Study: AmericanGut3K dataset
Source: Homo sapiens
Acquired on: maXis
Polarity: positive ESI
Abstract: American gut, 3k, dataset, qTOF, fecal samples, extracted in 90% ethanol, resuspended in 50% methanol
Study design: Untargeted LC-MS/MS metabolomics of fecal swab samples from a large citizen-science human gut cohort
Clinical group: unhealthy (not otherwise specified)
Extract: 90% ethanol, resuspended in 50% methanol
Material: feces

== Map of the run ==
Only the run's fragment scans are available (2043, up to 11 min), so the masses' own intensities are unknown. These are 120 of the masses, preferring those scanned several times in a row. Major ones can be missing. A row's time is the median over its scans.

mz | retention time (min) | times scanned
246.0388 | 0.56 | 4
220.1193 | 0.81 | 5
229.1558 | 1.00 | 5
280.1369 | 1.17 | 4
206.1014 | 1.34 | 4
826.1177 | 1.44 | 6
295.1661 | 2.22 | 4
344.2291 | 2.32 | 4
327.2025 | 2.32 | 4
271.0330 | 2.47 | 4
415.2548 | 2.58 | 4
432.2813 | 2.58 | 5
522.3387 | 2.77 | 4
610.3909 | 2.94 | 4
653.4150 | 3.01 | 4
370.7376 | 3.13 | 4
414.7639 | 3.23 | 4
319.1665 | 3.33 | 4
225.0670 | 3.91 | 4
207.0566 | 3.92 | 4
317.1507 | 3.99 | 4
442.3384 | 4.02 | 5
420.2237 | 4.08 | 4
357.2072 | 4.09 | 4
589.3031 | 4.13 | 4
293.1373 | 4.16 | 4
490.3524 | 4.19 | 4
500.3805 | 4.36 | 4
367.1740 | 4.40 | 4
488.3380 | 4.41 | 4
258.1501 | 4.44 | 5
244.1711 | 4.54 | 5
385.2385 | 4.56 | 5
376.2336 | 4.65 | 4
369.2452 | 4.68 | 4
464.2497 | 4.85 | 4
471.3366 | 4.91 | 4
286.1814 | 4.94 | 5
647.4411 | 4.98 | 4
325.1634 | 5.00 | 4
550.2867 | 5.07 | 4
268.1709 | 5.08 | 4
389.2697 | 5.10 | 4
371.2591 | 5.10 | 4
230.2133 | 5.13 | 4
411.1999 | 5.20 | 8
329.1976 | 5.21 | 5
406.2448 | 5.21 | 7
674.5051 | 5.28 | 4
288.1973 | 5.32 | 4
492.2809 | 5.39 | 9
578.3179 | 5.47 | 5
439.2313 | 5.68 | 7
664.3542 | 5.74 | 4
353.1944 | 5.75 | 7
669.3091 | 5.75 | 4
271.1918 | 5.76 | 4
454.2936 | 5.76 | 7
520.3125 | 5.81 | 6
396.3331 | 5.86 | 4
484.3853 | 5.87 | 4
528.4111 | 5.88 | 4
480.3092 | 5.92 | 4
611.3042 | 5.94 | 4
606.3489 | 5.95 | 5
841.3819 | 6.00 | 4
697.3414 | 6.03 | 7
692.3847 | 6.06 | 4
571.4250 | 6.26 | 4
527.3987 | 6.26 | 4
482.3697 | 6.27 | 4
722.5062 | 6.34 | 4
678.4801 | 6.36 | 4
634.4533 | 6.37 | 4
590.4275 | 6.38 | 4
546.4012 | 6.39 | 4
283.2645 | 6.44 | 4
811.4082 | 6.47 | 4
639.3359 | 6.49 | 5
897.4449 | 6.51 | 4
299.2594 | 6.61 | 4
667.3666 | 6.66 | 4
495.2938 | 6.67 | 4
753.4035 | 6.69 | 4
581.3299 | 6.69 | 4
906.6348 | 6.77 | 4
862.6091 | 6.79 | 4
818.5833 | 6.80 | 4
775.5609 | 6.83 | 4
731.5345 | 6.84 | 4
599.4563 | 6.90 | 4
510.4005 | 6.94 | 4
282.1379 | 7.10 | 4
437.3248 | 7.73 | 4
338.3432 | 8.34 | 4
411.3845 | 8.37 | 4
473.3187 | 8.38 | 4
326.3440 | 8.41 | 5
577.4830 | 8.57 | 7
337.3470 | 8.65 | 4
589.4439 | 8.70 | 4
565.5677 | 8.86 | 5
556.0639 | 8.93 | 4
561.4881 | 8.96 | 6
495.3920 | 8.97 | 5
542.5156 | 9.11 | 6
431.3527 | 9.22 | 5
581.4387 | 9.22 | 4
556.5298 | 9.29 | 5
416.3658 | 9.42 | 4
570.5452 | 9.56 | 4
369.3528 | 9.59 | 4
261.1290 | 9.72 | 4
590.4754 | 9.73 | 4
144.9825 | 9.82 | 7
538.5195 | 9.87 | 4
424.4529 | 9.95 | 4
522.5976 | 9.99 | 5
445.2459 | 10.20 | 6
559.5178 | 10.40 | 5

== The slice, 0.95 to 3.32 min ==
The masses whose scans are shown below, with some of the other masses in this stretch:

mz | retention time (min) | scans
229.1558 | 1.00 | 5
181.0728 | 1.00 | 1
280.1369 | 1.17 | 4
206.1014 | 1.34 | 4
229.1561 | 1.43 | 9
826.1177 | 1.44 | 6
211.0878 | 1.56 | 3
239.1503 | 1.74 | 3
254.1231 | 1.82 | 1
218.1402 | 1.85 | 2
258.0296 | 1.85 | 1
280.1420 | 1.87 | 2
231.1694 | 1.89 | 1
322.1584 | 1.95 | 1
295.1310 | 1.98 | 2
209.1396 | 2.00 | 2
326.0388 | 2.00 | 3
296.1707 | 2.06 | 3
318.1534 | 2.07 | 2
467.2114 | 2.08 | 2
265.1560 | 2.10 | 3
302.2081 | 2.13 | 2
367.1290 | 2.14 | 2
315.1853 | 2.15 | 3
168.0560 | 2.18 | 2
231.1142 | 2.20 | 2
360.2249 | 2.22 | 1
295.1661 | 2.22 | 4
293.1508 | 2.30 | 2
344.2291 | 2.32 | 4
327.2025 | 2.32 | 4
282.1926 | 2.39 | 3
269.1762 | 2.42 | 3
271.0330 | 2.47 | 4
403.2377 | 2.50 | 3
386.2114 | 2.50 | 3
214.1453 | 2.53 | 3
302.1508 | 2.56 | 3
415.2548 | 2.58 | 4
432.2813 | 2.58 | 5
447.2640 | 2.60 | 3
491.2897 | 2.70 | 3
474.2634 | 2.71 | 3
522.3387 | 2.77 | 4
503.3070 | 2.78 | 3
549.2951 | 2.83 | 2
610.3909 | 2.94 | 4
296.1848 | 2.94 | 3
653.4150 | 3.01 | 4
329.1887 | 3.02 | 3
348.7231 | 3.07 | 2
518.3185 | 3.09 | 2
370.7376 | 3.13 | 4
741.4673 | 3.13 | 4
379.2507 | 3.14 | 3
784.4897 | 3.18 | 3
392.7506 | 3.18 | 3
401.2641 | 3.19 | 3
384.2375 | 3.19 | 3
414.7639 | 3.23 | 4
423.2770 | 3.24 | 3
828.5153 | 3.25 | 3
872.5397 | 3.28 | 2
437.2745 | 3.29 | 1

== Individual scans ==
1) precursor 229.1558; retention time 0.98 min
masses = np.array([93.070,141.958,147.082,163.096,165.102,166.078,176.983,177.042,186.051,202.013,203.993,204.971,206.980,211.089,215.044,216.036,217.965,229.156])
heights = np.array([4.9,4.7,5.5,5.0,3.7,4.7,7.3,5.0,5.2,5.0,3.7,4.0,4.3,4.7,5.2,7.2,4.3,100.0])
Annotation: Best ion formula, uncertain: C11H21N2O3+. A better scan would help confirm this.

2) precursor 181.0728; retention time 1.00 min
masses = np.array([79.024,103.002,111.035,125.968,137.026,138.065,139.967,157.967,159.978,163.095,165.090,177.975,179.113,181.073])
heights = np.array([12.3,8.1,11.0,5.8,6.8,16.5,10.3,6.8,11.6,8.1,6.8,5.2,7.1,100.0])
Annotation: The ion is C7H9N4O2+. A better scan would help confirm this.

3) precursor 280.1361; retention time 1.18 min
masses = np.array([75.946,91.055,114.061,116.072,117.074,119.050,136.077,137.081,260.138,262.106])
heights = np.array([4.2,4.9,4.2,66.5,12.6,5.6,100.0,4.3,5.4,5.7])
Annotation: Best ion formula, uncertain: C18H18NO2+. A better scan would help confirm this.
Assigned peaks:
- 91.055 = C7H7+
- 116.072 = C5H10NO2+
- 119.050 = C8H7O+
- 136.077 = C8H10NO+

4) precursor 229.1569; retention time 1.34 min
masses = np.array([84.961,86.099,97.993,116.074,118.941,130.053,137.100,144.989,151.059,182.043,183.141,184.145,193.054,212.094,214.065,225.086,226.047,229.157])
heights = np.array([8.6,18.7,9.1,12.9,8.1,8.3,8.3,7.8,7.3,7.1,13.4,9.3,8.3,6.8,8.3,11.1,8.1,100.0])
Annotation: The ion is C11H21N2O3+. A better scan would help confirm this.

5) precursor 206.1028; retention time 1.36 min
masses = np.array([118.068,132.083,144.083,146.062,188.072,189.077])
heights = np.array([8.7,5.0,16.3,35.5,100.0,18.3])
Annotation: Low-mass fragments fit 132.083 C9H10N+.

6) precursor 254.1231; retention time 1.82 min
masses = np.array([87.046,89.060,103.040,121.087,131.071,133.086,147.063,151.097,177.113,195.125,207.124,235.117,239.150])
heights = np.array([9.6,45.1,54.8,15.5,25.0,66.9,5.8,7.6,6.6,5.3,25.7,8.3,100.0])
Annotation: Best ion formula, uncertain: C9H20NO7+.
Assigned peaks:
- 87.046 = C4H7O2+
- 89.060 = C4H9O2+
- 103.040 = C4H7O3+
- 121.087 = C5H13O3+
- 131.071 = C6H11O3+
- 151.097 = C6H15O4+
- 177.113 = C8H17O4+
- 195.125 = C8H19O5+

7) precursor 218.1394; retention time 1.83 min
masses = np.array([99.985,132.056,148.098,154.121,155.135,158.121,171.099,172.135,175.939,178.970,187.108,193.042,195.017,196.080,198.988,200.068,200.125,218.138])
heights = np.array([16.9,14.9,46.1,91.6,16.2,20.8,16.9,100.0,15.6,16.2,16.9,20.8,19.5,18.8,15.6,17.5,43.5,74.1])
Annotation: The ion is C10H20NO4+.

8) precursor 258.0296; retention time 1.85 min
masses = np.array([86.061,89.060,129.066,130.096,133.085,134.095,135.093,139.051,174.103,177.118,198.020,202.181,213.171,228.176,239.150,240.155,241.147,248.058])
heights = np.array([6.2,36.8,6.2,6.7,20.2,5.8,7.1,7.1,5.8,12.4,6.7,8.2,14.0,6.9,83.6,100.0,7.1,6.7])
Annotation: Low-mass fragments fit 89.060 C4H9O2+, 86.061 C4H8NO+.

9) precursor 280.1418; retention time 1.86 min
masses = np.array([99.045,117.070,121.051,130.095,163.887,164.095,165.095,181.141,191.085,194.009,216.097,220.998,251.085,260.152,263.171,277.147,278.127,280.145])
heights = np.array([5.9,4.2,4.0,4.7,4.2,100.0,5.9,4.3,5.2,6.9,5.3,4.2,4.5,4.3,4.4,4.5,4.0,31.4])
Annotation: Best ion formula, uncertain: C12H18N5O3+. Class: Purine nucleosides.
Structure candidates for C12H17N5O3 [M+H]+, most likely first:
- CN(C)c1ncnc2c1ncn2C1CC(O)C(CO)O1: 38%
- N6-Ethyl-deoxyadenosine, CCNc1ncnc2c1ncn2C1CC(O)C(CO)O1: 3%
- not listed: 59%
Assigned peaks:
- 99.045 = C5H7O2+
- 117.070 = C9H9+
- 121.051 = C5H5N4+
- 164.095 = C7H10N5+
- 280.145 = C12H18N5O3+ (precursor)

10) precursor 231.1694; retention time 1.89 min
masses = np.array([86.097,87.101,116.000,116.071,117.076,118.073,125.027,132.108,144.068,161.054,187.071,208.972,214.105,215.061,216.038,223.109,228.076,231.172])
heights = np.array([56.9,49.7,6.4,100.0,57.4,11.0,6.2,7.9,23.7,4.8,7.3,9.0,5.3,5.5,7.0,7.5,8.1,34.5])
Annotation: Likely formula C11H22N2O3 ([M+H]+, ion C11H23N2O3+). A better scan would help confirm this.
Assigned peaks:
- 86.097 = C5H12N+
- 116.071 = C5H10NO2+
- 231.172 = C11H23N2O3+ (precursor)

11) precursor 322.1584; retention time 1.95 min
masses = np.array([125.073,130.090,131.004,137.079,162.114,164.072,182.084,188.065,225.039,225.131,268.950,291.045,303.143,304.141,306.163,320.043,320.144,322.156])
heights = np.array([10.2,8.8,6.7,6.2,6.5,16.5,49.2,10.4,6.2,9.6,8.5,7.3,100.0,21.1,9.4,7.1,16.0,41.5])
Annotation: Best ion formula, uncertain: C19H20N3O2+. A better scan would help confirm this.

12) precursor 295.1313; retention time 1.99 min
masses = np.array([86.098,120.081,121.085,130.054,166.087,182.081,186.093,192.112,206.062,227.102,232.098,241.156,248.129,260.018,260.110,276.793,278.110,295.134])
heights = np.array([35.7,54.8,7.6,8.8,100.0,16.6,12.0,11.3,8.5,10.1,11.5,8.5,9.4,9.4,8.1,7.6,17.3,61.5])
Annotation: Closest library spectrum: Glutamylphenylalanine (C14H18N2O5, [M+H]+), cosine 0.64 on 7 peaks; too weak to name it. Ranked ion formulas (unconfirmed): C14H19N2O5+, score 0.57. The first would be C14H18N2O5 as [M+H]+. Under C14H19N2O5+: fragments: 232.098 C13H14NO3+, 227.102 C10H15N2O4+, 206.062 C14H8NO+, 186.093 C12H12NO+, 182.081 C9H12NO3+, 166.087 C9H12NO2+, 120.081 C8H10N+, 86.098 C5H12N+.

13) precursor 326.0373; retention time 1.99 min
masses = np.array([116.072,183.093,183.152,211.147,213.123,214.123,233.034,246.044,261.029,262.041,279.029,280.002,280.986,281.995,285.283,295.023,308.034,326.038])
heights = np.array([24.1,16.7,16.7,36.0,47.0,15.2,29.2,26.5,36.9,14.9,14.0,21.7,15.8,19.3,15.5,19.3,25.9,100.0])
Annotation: Best ion formula, uncertain: C11H12N5O3S2+. A better scan would help confirm this.

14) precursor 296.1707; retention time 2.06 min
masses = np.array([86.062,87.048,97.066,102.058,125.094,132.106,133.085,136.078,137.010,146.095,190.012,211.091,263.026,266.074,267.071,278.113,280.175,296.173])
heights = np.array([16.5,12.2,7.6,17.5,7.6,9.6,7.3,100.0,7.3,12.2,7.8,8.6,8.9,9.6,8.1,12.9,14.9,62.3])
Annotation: Ranked ion formulas (unconfirmed): C12H26NO7+, score 0.55. The first would be C12H25NO7 as [M+H]+. Under C12H26NO7+: fragments: 137.010 C3H5O6+, 136.078 C8H10NO+, 97.066 C6H9O+.

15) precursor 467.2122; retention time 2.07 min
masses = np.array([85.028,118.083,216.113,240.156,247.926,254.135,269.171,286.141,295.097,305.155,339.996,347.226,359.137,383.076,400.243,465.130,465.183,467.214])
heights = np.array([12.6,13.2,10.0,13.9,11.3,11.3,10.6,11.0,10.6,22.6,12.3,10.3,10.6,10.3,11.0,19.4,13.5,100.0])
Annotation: The ion is C18H36NaO12+. This ion alone may not settle the call.

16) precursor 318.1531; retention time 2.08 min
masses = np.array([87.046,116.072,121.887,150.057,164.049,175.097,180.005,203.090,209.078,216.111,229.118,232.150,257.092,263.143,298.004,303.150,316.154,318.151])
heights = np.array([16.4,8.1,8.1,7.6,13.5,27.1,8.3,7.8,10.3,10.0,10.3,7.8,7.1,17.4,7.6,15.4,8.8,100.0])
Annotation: Low-mass fragments fit 116.072 C5H10NO2+, 87.046 C4H7O2+.

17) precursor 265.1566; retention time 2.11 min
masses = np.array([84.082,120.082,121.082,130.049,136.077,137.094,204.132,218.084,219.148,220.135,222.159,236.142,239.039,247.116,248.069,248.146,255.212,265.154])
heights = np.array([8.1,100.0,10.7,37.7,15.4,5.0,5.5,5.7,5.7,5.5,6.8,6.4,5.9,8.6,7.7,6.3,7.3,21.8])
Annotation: [M+H]+ of C14H20N2O3; a weak lead is Phenylalanylvaline, CC(C)C(NC(=O)C(N)Cc1ccccc1)C(=O)O or something close to it. Class: Carboxylic acids and derivatives.
Structure candidates for C14H20N2O3 [M+H]+, most likely first:
- Phenylalanylvaline, CC(C)C(NC(=O)C(N)Cc1ccccc1)C(=O)O: 19%
- not listed: 81%
Assigned peaks:
- 84.082 = C5H10N+
- 120.082 = C8H10N+
- 136.077 = C8H10NO+
- 220.135 = C13H18NO2+
- 265.154 = C14H21N2O3+ (precursor)

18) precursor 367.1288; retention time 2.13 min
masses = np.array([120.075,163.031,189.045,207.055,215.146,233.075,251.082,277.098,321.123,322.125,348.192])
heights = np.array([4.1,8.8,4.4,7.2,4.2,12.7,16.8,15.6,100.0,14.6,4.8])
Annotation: Likely formula C20H18N2O5 ([M+H]+, ion C20H19N2O5+). A better scan would help confirm this.
Assigned peaks:
- 251.082 = C15H11N2O2+
- 277.098 = C17H13N2O2+
- 321.123 = C19H17N2O3+

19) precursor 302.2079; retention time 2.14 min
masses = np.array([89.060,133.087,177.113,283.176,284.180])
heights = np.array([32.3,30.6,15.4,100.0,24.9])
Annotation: Probably not a sample metabolite as such: magnesium adduct ion, MgC16H31O2Na+.

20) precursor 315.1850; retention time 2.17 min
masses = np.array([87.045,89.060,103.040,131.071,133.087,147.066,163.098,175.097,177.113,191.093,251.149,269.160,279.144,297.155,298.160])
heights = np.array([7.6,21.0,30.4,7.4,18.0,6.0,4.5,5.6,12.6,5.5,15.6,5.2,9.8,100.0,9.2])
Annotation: Probably not a sample metabolite as such: magnesium adduct ion, MgC15H31O3S+.

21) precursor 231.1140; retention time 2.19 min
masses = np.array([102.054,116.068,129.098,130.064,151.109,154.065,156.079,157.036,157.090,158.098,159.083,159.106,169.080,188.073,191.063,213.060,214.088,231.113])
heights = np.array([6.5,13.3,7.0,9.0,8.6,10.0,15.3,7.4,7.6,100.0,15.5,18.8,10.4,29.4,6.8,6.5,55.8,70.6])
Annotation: Likely formula C13H14N2O2 ([M+H]+, ion C13H15N2O2+).
Structure candidates for C13H14N2O2 [M+H]+, most likely first:
- Tetrahydroharman-3-carboxylic acid, CC1NC(C(=O)O)Cc2c1[nH]c1ccccc21: 10%
- CC1Cc2c([nH]c3ccccc23)C(C(=O)O)N1: 4%
- not listed: 86%
Assigned peaks:
- 158.098 = C11H12N+
- 159.083 = C11H11O+
- 188.073 = C11H10NO2+
- 214.088 = C13H12NO2+
- 231.113 = C13H15N2O2+ (precursor)

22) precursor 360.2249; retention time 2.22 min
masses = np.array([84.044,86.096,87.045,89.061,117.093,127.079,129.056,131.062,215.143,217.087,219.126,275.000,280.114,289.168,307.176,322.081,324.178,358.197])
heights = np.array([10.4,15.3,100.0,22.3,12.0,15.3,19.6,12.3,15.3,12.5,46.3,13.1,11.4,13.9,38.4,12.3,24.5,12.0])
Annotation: Low-mass fragments fit 117.093 C6H13O2+, 89.061 C4H9O2+, 87.045 C4H7O2+, 86.096 C5H12N+.

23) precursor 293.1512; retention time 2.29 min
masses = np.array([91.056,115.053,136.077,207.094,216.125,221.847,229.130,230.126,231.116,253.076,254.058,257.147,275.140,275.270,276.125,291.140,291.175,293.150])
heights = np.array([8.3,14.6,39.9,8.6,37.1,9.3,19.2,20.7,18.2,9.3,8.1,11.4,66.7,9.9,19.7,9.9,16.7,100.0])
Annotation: Best ion formula, uncertain: C15H21N2O4+.
Assigned peaks:
- 91.056 = C7H7+
- 136.077 = C8H10NO+
- 207.094 = C14H11N2+
- 216.125 = C10H18NO4+
- 231.116 = C13H15N2O2+
- 275.140 = C15H19N2O3+
- 276.125 = C15H18NO4+
- 293.150 = C15H21N2O4+ (precursor)

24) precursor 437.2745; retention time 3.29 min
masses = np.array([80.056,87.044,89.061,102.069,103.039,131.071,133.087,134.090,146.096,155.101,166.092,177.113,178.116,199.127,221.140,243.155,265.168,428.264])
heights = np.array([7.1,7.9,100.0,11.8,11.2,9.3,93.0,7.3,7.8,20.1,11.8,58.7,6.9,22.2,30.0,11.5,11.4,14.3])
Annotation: Low-mass fragments fit 103.039 C4H7O3+, 89.061 C4H9O2+, 87.044 C4H7O2+.

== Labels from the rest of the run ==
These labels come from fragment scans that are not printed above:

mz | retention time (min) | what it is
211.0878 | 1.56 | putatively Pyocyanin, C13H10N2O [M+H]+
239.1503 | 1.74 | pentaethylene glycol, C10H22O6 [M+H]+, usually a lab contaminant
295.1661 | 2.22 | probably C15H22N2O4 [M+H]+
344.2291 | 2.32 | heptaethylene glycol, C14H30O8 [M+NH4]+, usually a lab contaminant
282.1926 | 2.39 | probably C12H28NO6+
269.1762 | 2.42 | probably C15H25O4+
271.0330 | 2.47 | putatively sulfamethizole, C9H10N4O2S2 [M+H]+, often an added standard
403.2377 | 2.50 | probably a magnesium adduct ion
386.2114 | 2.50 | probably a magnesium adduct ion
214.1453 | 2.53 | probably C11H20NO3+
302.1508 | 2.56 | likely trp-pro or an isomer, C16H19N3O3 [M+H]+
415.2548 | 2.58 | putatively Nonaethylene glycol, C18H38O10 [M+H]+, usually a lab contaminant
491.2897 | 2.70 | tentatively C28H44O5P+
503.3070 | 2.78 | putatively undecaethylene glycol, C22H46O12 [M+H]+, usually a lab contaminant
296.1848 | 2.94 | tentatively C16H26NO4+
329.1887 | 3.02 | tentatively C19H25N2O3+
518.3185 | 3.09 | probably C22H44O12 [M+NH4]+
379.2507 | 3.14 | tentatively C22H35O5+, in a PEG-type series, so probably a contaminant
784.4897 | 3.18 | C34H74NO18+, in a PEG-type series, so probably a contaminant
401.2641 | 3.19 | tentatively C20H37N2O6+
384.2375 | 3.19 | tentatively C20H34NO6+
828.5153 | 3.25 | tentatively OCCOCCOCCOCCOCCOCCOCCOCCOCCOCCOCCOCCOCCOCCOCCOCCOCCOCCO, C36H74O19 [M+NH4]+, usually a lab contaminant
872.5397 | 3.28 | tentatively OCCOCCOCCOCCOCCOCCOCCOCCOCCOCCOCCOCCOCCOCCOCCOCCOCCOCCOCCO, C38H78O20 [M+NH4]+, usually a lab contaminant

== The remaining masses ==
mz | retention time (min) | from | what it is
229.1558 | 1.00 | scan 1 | tentatively C11H21N2O3+
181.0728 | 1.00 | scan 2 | probably C7H9N4O2+
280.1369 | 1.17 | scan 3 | tentatively C18H18NO2+
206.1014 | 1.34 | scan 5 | unlabelled
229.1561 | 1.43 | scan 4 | probably C11H21N2O3+
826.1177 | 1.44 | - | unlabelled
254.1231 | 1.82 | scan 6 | tentatively C9H20NO7+
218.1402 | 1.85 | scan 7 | probably C10H20NO4+
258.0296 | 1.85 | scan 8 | unlabelled
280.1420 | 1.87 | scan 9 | tentatively C12H18N5O3+
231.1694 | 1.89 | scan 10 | probably C11H22N2O3 [M+H]+
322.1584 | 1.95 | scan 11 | tentatively C19H20N3O2+
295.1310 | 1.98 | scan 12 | unlabelled
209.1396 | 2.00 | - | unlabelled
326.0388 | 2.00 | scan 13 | tentatively C11H12N5O3S2+
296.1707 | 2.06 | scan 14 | unlabelled
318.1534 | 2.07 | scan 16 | unlabelled
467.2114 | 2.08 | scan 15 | probably C18H36NaO12+
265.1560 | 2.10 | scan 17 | tentatively Phenylalanylvaline or an isomer, C14H20N2O3 [M+H]+
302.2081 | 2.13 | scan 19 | probably a magnesium adduct ion
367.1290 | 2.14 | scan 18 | probably C20H18N2O5 [M+H]+
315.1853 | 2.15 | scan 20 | probably a magnesium adduct ion
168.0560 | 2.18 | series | likely an ethoxylated polymer, in a series with steps of C2H4O
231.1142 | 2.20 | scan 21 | probably C13H14N2O2 [M+H]+
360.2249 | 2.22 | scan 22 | unlabelled
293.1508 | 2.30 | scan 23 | tentatively C15H21N2O4+
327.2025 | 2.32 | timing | probably [M+H]+ of the molecule that gives 344.2291 (heptaethylene glycol), usually a lab contaminant
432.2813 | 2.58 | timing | probably [M+NH4]+ of the molecule that gives 415.2548 (putatively Nonaethylene glycol), usually a lab contaminant
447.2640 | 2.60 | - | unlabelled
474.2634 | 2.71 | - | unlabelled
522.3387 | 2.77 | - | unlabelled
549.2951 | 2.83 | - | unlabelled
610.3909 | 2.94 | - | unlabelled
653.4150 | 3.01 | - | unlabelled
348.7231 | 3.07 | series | likely an ethoxylated polymer, in a series with steps of C2H4O
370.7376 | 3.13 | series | likely an ethoxylated polymer, in a series with steps of C2H4O
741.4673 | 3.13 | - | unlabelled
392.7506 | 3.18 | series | likely an ethoxylated polymer, in a series with steps of C2H4O
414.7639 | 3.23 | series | likely an ethoxylated polymer, in a series with steps of C2H4O
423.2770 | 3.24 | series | likely an ethoxylated polymer, in a series with steps of C2H4O
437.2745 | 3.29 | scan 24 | unlabelled

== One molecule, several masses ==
- At 2.32 min, 2 masses probably come from one molecule, heptaethylene glycol (C14H30O8), usually a lab contaminant: 344.2291 [M+NH4]+ and 327.2025 [M+H]+.
- At 2.58 min, 2 masses probably come from one molecule, putatively Nonaethylene glycol (C18H38O10), usually a lab contaminant: 415.2548 [M+H]+ and 432.2813 [M+NH4]+.